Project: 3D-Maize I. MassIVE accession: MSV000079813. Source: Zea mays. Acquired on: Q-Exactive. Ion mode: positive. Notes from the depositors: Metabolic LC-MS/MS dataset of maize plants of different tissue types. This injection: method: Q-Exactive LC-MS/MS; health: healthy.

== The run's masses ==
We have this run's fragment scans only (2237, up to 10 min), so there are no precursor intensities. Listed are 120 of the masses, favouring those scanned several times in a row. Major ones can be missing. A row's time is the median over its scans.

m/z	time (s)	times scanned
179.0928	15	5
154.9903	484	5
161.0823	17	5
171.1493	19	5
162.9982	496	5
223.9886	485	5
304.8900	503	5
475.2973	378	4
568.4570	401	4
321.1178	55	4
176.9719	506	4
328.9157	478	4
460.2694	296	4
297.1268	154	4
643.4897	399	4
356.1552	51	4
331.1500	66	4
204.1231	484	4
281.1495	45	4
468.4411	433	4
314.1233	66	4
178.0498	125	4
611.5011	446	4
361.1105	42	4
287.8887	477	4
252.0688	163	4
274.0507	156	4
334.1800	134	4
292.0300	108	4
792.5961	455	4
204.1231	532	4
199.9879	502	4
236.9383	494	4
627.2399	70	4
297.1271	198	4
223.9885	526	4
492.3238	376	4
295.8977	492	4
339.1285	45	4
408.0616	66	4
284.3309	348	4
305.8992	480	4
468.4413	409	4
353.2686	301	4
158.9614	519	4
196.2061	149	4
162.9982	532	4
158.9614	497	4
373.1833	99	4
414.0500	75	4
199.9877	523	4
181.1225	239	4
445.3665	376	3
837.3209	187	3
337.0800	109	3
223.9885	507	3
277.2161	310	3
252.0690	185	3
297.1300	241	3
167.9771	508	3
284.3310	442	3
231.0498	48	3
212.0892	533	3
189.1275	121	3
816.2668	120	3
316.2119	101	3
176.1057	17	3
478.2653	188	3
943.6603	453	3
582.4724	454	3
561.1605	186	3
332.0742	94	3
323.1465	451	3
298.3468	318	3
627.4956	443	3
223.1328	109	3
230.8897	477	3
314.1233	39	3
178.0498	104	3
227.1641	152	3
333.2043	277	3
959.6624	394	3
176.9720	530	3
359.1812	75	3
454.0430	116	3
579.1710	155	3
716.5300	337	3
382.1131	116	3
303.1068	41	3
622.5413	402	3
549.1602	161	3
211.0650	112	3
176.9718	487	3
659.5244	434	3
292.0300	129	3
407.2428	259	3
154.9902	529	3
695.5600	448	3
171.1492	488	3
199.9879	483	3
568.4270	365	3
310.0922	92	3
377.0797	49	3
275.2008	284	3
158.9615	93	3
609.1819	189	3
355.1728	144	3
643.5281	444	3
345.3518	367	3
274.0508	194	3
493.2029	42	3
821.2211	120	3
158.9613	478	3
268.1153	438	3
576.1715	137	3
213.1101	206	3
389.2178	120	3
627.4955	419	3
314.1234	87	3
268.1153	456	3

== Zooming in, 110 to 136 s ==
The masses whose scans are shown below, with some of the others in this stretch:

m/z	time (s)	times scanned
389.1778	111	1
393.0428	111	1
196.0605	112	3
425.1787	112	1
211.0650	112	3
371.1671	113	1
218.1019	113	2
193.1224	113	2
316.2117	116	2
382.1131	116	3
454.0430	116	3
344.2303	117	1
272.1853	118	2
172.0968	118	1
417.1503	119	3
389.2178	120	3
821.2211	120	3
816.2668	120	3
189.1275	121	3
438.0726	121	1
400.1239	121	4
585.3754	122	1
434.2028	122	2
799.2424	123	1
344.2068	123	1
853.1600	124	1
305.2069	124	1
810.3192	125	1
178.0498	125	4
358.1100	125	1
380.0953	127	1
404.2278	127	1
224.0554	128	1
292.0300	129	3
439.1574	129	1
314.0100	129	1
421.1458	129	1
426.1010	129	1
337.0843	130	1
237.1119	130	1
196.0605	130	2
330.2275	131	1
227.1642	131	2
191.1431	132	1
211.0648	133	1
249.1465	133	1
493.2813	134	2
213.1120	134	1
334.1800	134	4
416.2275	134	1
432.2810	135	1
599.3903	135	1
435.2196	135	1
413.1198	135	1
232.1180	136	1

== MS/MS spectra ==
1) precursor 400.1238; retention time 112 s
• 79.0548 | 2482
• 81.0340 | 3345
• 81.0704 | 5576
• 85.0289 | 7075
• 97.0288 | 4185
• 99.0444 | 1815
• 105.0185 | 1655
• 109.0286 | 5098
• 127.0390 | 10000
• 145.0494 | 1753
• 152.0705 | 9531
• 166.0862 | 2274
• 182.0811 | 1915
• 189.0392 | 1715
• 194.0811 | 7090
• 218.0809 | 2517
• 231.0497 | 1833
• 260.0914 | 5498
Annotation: The ion is C17H22NO10+. (p = 0.98).
Annotated peaks: 260.0914 = C14H14NO4+ (C3H8O6 lost) | 231.0497 = C9H11O7+ (C8H11NO3 lost) | 218.0809 = C12H12NO3+ (C5H10O7 lost) | 194.0811 = C10H12NO3+ | 189.0392 = C7H9O6+ | 182.0811 = C9H12NO3+ | 166.0862 = C9H12NO2+ | 152.0705 = C8H10NO2+ | 145.0494 = C6H9O4+ | 127.0390 = C6H7O3+ | 109.0286 = C6H5O2+ | 105.0185 = C3H5O4+ | 99.0444 = C5H7O2+ | 97.0288 = C5H5O2+ | 85.0289 = C4H5O2+ | 81.0704 = C6H9+ | 81.0340 = C5H5O+ | 79.0548 = C6H7+

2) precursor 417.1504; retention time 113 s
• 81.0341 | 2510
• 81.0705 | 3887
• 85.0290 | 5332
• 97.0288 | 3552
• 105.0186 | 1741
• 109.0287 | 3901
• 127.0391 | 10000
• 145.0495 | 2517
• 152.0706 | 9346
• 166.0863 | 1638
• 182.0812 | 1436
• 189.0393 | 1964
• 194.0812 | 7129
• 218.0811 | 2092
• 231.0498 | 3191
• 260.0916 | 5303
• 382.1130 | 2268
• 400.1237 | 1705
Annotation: Ion C17H25N2O10+, likely [M+NH4]+ of C17H21NO10; structure open. (p = 0.95).
Annotated peaks: 400.1237 = C17H22NO10+ (NH3 lost) | 382.1130 = C17H20NO9+ (H2O + NH3 lost) | 260.0916 = C14H14NO4+ | 231.0498 = C9H11O7+ (C8H14N2O3 lost) | 218.0811 = C12H12NO3+ (C5H13NO7 lost) | 194.0812 = C10H12NO3+ | 189.0393 = C7H9O6+ | 182.0812 = C9H12NO3+ | 166.0863 = C9H12NO2+ | 152.0706 = C8H10NO2+ | 145.0495 = C6H9O4+ | 127.0391 = C6H7O3+ | 109.0287 = C6H5O2+ | 105.0186 = C3H5O4+ | 97.0288 = C5H5O2+ | 85.0290 = C4H5O2+ | 81.0705 = C6H9+ | 81.0341 = C5H5O+
Structure candidates for C17H21NO10 [M+NH4]+, most likely first: O=C(O)CC(=O)OCC1OC(N2C(=O)C3CC=CCC3C2=O)C(O)C(O)C1O (in silico) (0.12) | none of these (0.88)

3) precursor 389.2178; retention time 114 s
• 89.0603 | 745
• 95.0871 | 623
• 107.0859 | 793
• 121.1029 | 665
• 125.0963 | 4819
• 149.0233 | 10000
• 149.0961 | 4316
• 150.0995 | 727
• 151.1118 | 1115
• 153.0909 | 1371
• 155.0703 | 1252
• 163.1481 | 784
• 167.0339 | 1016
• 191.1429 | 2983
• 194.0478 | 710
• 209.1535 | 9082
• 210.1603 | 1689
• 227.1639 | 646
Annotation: Ion C19H33O8+, likely [M+H]+ of C19H32O8; structure open. (p = 0.94).
Annotated peaks: 227.1639 = C13H23O3+ (C6H10O5 lost) | 209.1535 = C13H21O2+ (C6H12O6 lost) | 191.1429 = C13H19O+ (C6H14O7 lost) | 167.0339 = C8H7O4+ | 163.1481 = C12H19+ | 155.0703 = C8H11O3+ | 153.0909 = C9H13O2+ | 151.1118 = C10H15O+ | 149.0961 = C10H13O+ | 149.0233 = C8H5O3+ | 125.0963 = C8H13O+ | 107.0859 = C8H11+ | 89.0603 = C4H9O2+

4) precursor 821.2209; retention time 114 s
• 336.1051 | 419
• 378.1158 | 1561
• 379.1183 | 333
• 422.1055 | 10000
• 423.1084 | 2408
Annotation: Ion C34H42N2NaO20+, likely [2M+Na]+ of C17H21NO10; structure open. This ion alone may not settle the call. (p = 0.88).
Annotated peaks: 378.1158 = C16H21NNaO8+ | 336.1051 = C14H19NNaO7+

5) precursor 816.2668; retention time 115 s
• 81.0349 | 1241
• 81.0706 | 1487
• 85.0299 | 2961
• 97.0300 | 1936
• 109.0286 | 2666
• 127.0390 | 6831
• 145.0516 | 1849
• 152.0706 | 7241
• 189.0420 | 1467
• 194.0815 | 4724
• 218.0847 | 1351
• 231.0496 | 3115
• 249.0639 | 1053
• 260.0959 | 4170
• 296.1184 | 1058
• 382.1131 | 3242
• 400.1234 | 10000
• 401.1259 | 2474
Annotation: Comes out with scan 4, and together they fit one molecule, C17H21NO10, as [2M+Na]+ there and [2M+NH4]+ here. That would make the ion C34H46N3O20+.
Annotated peaks: 400.1234 = C17H22NO10+ | 382.1131 = C17H20NO9+ | 296.1184 = C20H14N3+ | 260.0959 = C17H12N2O+• | 249.0639 = C12H11NO5+• | 218.0847 = C15H10N2+• | 194.0815 = C10H12NO3+ | 189.0420 = C10H7NO3+• | 152.0706 = C8H10NO2+ | 127.0390 = C6H7O3+ | 109.0286 = C6H5O2+ | 81.0706 = C6H9+

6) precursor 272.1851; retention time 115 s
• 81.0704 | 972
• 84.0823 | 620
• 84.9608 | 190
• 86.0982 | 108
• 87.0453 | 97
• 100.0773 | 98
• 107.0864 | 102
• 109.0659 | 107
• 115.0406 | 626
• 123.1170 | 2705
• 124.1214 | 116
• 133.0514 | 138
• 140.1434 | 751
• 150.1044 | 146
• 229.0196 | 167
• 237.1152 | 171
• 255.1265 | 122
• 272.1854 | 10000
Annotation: Ion C14H26NO4+, likely [M+H]+ of C14H25NO4; structure open. This scan alone may not settle the call. (p = 0.74).
Annotated peaks: 272.1854 = C14H26NO4+ precursor | 140.1434 = C9H18N+ (C5H8O4 lost) | 81.0704 = C6H9+ (C8H17NO4 lost)
Structure candidates for C14H25NO4 [M+H]+, most likely first: CC1(C)CC(OC(=O)CCCC(=O)O)CC(C)(C)N1 (0.25) | COC(=O)CCC(=O)OC1CC(C)(C)NC(C)(C)C1 (0.06) | CC(CC(=O)OC1CC(C)(C)NC(C)(C)C1)C(=O)O (0.04) | none of these (0.65)

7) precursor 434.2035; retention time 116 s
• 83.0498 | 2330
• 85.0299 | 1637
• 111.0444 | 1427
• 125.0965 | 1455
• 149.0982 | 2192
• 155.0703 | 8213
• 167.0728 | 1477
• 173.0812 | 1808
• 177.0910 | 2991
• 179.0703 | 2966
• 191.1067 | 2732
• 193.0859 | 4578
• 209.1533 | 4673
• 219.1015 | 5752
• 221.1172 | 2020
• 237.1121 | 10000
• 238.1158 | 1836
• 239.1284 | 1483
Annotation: Ion C19H32NO10+, likely [M+NH4]+ of C19H28O10; structure open. (p = 0.93).
Annotated peaks: 239.1284 = C13H19O4+ (C6H13NO6 lost) | 237.1121 = C13H17O4+ (C6H15NO6 lost) | 221.1172 = C13H17O3+ | 219.1015 = C13H15O3+ | 209.1533 = C13H21O2+ | 193.0859 = C11H13O3+ | 191.1067 = C12H15O2+ | 179.0703 = C10H11O3+ | 177.0910 = C11H13O2+ | 173.0812 = C8H13O4+ | 167.0728 = C12H9N+• | 155.0703 = C8H11O3+ | 125.0965 = C8H13O+ | 111.0444 = C6H7O2+ | 83.0498 = C5H7O+

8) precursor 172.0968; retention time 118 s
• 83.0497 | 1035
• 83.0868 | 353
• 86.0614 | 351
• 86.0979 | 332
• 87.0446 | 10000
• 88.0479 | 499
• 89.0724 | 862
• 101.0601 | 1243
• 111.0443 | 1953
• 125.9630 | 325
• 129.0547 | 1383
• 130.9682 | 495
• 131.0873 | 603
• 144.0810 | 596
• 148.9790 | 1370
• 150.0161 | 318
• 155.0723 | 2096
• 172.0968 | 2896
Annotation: Best ion formula, uncertain: C8H14NO3+. This scan alone may not settle the call. (p = 0.78).
Annotated peaks: 172.0968 = C8H14NO3+ precursor | 129.0547 = C6H9O3+ (C2H5N lost) | 111.0443 = C6H7O2+ (C2H7NO lost) | 101.0601 = C5H9O2+ (C3H5NO lost) | 87.0446 = C4H7O2+ (C4H7NO lost) | 83.0497 = C5H7O+ (C3H7NO2 lost)

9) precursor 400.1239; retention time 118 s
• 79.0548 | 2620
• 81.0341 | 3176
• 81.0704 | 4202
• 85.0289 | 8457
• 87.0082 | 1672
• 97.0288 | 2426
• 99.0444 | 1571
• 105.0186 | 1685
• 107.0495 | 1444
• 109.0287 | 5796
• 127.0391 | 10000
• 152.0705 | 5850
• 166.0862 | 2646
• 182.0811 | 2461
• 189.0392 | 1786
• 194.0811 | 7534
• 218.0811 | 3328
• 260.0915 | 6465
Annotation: The ion is C17H22NO10+. (p = 0.98).
Annotated peaks: 260.0915 = C14H14NO4+ (C3H8O6 lost) | 218.0811 = C12H12NO3+ (C5H10O7 lost) | 194.0811 = C10H12NO3+ | 189.0392 = C7H9O6+ | 182.0811 = C9H12NO3+ | 166.0862 = C9H12NO2+ | 152.0705 = C8H10NO2+ | 127.0391 = C6H7O3+ | 109.0287 = C6H5O2+ | 107.0495 = C7H7O+ | 105.0186 = C3H5O4+ | 99.0444 = C5H7O2+ | 97.0288 = C5H5O2+ | 87.0082 = C3H3O3+ | 85.0289 = C4H5O2+ | 81.0704 = C6H9+ | 81.0341 = C5H5O+ | 79.0548 = C6H7+

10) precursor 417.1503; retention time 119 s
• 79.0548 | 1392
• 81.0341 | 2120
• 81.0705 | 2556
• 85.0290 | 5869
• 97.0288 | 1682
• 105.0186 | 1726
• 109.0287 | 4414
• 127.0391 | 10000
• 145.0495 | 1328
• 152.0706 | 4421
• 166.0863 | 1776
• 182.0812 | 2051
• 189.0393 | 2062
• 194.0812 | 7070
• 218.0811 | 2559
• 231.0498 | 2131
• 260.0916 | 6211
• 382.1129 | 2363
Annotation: Ion C17H25N2O10+, likely [M+NH4]+ of C17H21NO10; structure open. (p = 0.95).
Annotated peaks: 382.1129 = C17H20NO9+ (H2O + NH3 lost) | 260.0916 = C14H14NO4+ | 231.0498 = C9H11O7+ (C8H14N2O3 lost) | 218.0811 = C12H12NO3+ (C5H13NO7 lost) | 194.0812 = C10H12NO3+ | 189.0393 = C7H9O6+ | 182.0812 = C9H12NO3+ | 166.0863 = C9H12NO2+ | 152.0706 = C8H10NO2+ | 145.0495 = C6H9O4+ | 127.0391 = C6H7O3+ | 109.0287 = C6H5O2+ | 105.0186 = C3H5O4+ | 97.0288 = C5H5O2+ | 85.0290 = C4H5O2+ | 81.0705 = C6H9+ | 81.0341 = C5H5O+ | 79.0548 = C6H7+
Structure candidates for C17H21NO10 [M+NH4]+, most likely first: O=C(O)CC(=O)OCC1OC(N2C(=O)C3CC=CCC3C2=O)C(O)C(O)C1O (in silico) (0.12) | none of these (0.88)

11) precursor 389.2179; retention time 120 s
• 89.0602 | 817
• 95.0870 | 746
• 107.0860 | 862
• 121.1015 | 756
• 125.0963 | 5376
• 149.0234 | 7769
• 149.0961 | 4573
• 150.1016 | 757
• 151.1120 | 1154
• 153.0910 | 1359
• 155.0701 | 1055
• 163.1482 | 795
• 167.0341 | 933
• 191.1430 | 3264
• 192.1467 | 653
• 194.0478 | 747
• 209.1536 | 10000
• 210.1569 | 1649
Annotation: Ion C19H33O8+, likely [M+H]+ of C19H32O8; structure open. (p = 0.94).
Annotated peaks: 209.1536 = C13H21O2+ (C6H12O6 lost) | 191.1430 = C13H19O+ (C6H14O7 lost) | 167.0341 = C8H7O4+ | 163.1482 = C12H19+ | 155.0701 = C8H11O3+ | 153.0910 = C9H13O2+ | 151.1120 = C10H15O+ | 149.0961 = C10H13O+ | 149.0234 = C8H5O3+ | 125.0963 = C8H13O+ | 107.0860 = C8H11+ | 89.0602 = C4H9O2+

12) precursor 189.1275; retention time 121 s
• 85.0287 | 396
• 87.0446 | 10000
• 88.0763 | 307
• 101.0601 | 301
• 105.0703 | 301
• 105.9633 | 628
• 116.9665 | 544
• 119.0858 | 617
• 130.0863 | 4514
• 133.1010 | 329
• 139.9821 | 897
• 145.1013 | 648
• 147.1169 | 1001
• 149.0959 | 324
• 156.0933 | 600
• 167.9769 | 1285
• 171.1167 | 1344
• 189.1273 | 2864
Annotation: The ion is C13H17O+. This scan alone may not settle the call. Some main peaks are unassigned, so the spectrum may be mixed.

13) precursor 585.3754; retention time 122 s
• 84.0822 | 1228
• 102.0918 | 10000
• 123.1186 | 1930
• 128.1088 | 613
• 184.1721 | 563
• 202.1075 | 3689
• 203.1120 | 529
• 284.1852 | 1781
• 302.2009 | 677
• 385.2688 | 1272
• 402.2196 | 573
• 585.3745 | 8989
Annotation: Best ion formula, uncertain: C30H53N2O9+. (p = 0.69).
Annotated peaks: 585.3745 = C30H53N2O9+ precursor | 284.1852 = C15H26NO4+ | 202.1075 = C9H16NO4+ | 102.0918 = C5H12NO+
Structure candidates for C30H52N2O9 [M+H]+, most likely first: CC1(C)CC(OC(=O)CCC(=O)OC2CC(C)(C)N(CCOC(=O)CCC(=O)O)C(C)(C)C2)CC(C)(C)N1CCO (in silico) (0.10) | none of these (0.90)

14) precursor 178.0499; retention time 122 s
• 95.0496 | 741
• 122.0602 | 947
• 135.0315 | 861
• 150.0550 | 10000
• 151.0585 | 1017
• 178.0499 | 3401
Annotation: The ion is C9H8NO3+. (p = 1.00).
Annotated peaks: 178.0499 = C9H8NO3+ precursor | 150.0550 = C8H8NO2+ (CO lost) | 122.0602 = C7H8NO+ (C2O2 lost) | 95.0496 = C6H7O+ (C3HNO2 lost)

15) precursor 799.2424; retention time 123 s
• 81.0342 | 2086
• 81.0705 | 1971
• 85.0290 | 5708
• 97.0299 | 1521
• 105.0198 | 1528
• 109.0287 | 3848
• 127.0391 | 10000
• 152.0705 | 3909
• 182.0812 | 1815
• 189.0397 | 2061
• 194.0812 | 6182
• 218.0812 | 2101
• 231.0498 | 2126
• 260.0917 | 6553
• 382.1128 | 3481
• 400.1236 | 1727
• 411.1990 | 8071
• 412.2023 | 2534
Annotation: Appears at about the same time as scan 4, and together they fit one molecule, C17H21NO10, as [2M+Na]+ there and [2M+H]+ here. That would make the ion C34H43N2O20+.
Annotated peaks: 400.1236 = C17H22NO10+ | 382.1128 = C17H20NO9+ | 260.0917 = C14H14NO4+ | 231.0498 = C9H11O7+ | 218.0812 = C12H12NO3+ | 194.0812 = C10H12NO3+ | 189.0397 = C7H9O6+ | 182.0812 = C9H12NO3+ | 152.0705 = C8H10NO2+ | 127.0391 = C6H7O3+ | 109.0287 = C6H5O2+ | 85.0290 = C4H5O2+ | 81.0705 = C6H9+ | 81.0342 = C5H5O+

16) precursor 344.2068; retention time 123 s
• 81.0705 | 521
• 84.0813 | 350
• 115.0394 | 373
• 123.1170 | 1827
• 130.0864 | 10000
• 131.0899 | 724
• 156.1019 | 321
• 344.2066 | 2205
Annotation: The ion is C17H30NO6+. (p = 0.97).
Annotated peaks: 344.2066 = C17H30NO6+ precursor | 130.0864 = C6H12NO2+ | 81.0705 = C6H9+

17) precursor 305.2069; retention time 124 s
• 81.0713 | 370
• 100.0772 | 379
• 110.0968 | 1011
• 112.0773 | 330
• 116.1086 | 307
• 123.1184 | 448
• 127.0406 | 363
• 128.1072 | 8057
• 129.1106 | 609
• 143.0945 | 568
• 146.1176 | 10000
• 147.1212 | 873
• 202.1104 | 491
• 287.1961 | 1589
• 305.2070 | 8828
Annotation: Ion C14H29N2O5+, likely [M+H]+ of C14H28N2O5; structure open. (p = 0.83). Likely class: Carboxylic acids and derivatives.
Annotated peaks: 305.2070 = C14H29N2O5+ precursor | 287.1961 = C14H27N2O4+ (H2O lost) | 146.1176 = C7H16NO2+ (C7H13NO3 lost) | 128.1072 = C7H14NO+ (C7H15NO4 lost) | 110.0968 = C7H12N+ (C7H17NO5 lost)

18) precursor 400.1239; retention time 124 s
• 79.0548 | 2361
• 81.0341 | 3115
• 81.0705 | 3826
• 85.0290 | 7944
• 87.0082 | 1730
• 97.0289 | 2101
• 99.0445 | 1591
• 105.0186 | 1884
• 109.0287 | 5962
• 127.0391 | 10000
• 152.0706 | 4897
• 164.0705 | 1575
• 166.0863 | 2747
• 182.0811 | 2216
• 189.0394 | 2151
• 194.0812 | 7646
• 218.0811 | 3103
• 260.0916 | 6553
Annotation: The ion is C17H22NO10+. (p = 0.98).
Annotated peaks: 260.0916 = C14H14NO4+ (C3H8O6 lost) | 218.0811 = C12H12NO3+ (C5H10O7 lost) | 194.0812 = C10H12NO3+ | 189.0394 = C7H9O6+ | 182.0811 = C9H12NO3+ | 166.0863 = C9H12NO2+ | 164.0705 = C9H10NO2+ | 152.0706 = C8H10NO2+ | 127.0391 = C6H7O3+ | 109.0287 = C6H5O2+ | 105.0186 = C3H5O4+ | 99.0445 = C5H7O2+ | 97.0289 = C5H5O2+ | 87.0082 = C3H3O3+ | 85.0290 = C4H5O2+ | 81.0705 = C6H9+ | 81.0341 = C5H5O+ | 79.0548 = C6H7+

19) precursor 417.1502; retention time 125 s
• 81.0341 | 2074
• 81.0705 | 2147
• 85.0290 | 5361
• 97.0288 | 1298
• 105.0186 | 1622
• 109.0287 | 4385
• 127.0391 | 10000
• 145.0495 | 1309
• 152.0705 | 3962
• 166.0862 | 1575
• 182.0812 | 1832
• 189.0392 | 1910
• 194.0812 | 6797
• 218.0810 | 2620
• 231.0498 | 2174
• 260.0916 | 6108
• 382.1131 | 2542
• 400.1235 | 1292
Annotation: Ion C17H25N2O10+, likely [M+NH4]+ of C17H21NO10; structure open. (p = 0.95).
Annotated peaks: 400.1235 = C17H22NO10+ (NH3 lost) | 382.1131 = C17H20NO9+ (H2O + NH3 lost) | 260.0916 = C14H14NO4+ | 231.0498 = C9H11O7+ (C8H14N2O3 lost) | 218.0810 = C12H12NO3+ (C5H13NO7 lost) | 194.0812 = C10H12NO3+ | 189.0392 = C7H9O6+ | 182.0812 = C9H12NO3+ | 166.0862 = C9H12NO2+ | 152.0705 = C8H10NO2+ | 145.0495 = C6H9O4+ | 127.0391 = C6H7O3+ | 109.0287 = C6H5O2+ | 105.0186 = C3H5O4+ | 97.0288 = C5H5O2+ | 85.0290 = C4H5O2+ | 81.0705 = C6H9+ | 81.0341 = C5H5O+
Structure candidates for C17H21NO10 [M+NH4]+, most likely first: O=C(O)CC(=O)OCC1OC(N2C(=O)C3CC=CCC3C2=O)C(O)C(O)C1O (in silico) (0.12) | none of these (0.88)

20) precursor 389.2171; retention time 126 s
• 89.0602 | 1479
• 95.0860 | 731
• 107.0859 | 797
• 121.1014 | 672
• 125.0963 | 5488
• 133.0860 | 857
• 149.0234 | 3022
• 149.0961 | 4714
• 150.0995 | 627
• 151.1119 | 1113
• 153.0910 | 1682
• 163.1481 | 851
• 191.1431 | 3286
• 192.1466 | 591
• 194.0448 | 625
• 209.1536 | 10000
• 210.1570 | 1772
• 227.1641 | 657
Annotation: Ion C19H33O8+, likely [M+H]+ of C19H32O8; structure open. (p = 0.96). Likely class: Fatty Acyls.
Annotated peaks: 227.1641 = C13H23O3+ (C6H10O5 lost) | 209.1536 = C13H21O2+ (C6H12O6 lost) | 191.1431 = C13H19O+ (C6H14O7 lost) | 163.1481 = C12H19+ | 153.0910 = C9H13O2+ | 151.1119 = C10H15O+ | 149.0961 = C10H13O+ | 149.0234 = C8H5O3+ | 133.0860 = C6H13O3+ | 125.0963 = C8H13O+ | 107.0859 = C8H11+ | 95.0860 = C7H11+ | 89.0602 = C4H9O2+

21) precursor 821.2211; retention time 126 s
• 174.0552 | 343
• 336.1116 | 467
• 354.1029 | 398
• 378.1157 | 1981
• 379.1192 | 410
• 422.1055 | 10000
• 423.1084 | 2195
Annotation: Ion C34H42N2NaO20+, likely [2M+Na]+ of C17H21NO10; structure open. This ion alone may not settle the call. (p = 0.87)

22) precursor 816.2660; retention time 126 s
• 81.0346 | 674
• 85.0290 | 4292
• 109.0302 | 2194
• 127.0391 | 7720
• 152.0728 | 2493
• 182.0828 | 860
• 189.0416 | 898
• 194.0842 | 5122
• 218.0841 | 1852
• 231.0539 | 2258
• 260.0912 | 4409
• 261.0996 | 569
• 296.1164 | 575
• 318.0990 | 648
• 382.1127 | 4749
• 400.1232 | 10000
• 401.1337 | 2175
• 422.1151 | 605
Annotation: This mass peaks at the same time as that of scan 4, and together they fit one molecule, C17H21NO10, as [2M+Na]+ there and [2M+NH4]+ here. So this ion is probably C34H46N3O20+.
Annotated peaks: 382.1127 = C17H20NO9+ | 318.0990 = C16H16NO6+ | 260.0912 = C14H14NO4+ | 231.0539 = C12H9NO4+• | 218.0841 = C15H10N2+• | 194.0842 = C13H10N2+• | 127.0391 = C6H7O3+ | 85.0290 = C4H5O2+ | 81.0346 = C5H5O+

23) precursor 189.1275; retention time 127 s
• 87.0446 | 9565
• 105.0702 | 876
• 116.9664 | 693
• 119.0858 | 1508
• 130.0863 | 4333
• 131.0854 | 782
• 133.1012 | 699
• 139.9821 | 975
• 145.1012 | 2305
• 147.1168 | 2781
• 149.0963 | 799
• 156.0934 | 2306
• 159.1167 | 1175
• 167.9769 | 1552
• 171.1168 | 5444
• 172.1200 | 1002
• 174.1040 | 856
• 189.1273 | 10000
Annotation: The ion is C13H17O+. This scan alone may not settle the call.

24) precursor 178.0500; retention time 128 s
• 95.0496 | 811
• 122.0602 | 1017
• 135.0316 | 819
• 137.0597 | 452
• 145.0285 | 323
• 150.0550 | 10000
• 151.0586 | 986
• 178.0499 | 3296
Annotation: The ion is C9H8NO3+. (p = 1.00).
Annotated peaks: 178.0499 = C9H8NO3+ precursor | 150.0550 = C8H8NO2+ (CO lost) | 122.0602 = C7H8NO+ (C2O2 lost) | 95.0496 = C6H7O+ (C3HNO2 lost)

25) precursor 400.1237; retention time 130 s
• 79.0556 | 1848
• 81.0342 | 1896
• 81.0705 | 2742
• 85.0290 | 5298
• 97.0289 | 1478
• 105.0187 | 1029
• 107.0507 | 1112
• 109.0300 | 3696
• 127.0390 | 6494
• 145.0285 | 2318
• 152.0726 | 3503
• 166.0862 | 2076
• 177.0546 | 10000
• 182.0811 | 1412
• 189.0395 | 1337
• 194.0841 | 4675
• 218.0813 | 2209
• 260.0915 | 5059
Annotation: Ion C17H22NO10+, likely [M+H]+ of C17H21NO10; structure open. (p = 0.98).
Annotated peaks: 260.0915 = C14H14NO4+ (C3H8O6 lost) | 218.0813 = C12H12NO3+ (C5H10O7 lost) | 189.0395 = C7H9O6+ | 182.0811 = C9H12NO3+ | 177.0546 = C10H9O3+ | 166.0862 = C9H12NO2+ | 145.0285 = C9H5O2+ | 127.0390 = C6H7O3+ | 105.0187 = C3H5O4+ | 97.0289 = C5H5O2+ | 85.0290 = C4H5O2+ | 81.0705 = C6H9+ | 81.0342 = C5H5O+
Structure candidates for C17H21NO10 [M+H]+, most likely first: O=C(O)CC(=O)OCC1OC(N2C(=O)C3CC=CCC3C2=O)C(O)C(O)C1O (in silico) (0.14) | none of these (0.86)

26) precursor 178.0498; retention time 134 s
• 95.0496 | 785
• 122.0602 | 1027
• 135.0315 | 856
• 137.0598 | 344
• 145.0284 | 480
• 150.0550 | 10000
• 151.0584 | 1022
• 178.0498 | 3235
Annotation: The ion is C9H8NO3+. (p = 1.00).
Annotated peaks: 178.0498 = C9H8NO3+ precursor | 150.0550 = C8H8NO2+ (CO lost) | 122.0602 = C7H8NO+ (C2O2 lost) | 95.0496 = C6H7O+ (C3HNO2 lost)

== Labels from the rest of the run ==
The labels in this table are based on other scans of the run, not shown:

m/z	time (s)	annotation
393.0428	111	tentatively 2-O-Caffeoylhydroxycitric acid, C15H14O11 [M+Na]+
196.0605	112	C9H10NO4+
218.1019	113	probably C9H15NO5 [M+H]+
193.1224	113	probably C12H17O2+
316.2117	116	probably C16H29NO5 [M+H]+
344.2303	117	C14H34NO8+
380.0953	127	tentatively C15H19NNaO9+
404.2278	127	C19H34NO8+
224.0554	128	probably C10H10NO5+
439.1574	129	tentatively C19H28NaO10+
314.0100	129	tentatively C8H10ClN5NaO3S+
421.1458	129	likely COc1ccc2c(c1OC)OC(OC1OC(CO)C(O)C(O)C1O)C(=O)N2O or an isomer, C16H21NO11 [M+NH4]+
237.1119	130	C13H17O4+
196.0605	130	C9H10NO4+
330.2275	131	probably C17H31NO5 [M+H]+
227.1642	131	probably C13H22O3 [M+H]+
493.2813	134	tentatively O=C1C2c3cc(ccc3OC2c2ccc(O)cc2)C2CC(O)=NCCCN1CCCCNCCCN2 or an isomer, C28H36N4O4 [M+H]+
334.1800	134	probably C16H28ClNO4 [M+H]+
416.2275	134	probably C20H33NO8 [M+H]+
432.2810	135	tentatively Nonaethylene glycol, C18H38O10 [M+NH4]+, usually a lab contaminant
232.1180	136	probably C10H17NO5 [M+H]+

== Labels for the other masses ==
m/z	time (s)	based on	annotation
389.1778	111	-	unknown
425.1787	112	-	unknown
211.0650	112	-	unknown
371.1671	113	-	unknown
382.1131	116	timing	probably [M+H-H2O]+ of the molecule that gives 816.2668 (C17H21NO10)
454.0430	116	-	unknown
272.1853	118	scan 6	probably C14H25NO4 [M+H]+
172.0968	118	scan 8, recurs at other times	tentatively C8H14NO3+ (perhaps background, or a peak's tail)
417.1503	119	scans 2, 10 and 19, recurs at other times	probably C17H21NO10 [M+NH4]+ (perhaps background, or a peak's tail)
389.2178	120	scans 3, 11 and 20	probably C19H32O8 [M+H]+
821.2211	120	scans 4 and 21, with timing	probably [2M+Na]+ of the molecule that gives 816.2668 (C17H21NO10)
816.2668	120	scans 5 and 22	probably C17H21NO10 [2M+NH4]+
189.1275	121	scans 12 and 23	probably C13H17O+ (the spectrum may be mixed)
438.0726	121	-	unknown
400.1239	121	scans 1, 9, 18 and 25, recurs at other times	probably C17H21NO10 [M+H]+ (perhaps background, or a peak's tail)
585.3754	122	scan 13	tentatively C30H53N2O9+
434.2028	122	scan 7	probably C19H28O10 [M+NH4]+
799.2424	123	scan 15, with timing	probably [2M+H]+ of the molecule that gives 816.2668 (C17H21NO10)
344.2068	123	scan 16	C17H30NO6+
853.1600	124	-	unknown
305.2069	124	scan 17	probably C14H28N2O5 [M+H]+
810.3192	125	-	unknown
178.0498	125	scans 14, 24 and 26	C9H8NO3+
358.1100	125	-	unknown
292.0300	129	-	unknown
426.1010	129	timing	probably [M+Na]+ of the molecule that gives 421.1458 (C16H21NO11)
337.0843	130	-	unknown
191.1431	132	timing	probably [M+H-2H2O]+ of the molecule that gives 227.1642 (C13H22O3)
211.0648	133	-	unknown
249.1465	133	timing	probably [M+Na]+ of the molecule that gives 227.1642 (C13H22O3)
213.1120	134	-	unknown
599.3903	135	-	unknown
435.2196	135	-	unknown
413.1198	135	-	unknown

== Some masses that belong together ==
- At 120 s, 4 masses probably come from one molecule, C17H21NO10: 816.2668 [2M+NH4]+, 382.1131 [M+H-H2O]+, 799.2424 [2M+H]+ and 821.2211 [2M+Na]+.
- At 129 s, 2 masses probably come from one molecule, likely COc1ccc2c(c1OC)OC(OC1OC(CO)C(O)C(O)C1O)C(=O)N2O or an isomer (C16H21NO11): 421.1458 [M+NH4]+ and 426.1010 [M+Na]+.
- At 131 s, 3 masses probably come from one molecule, C13H22O3: 227.1642 [M+H]+, 249.1465 [M+Na]+ and 191.1431 [M+H-2H2O]+.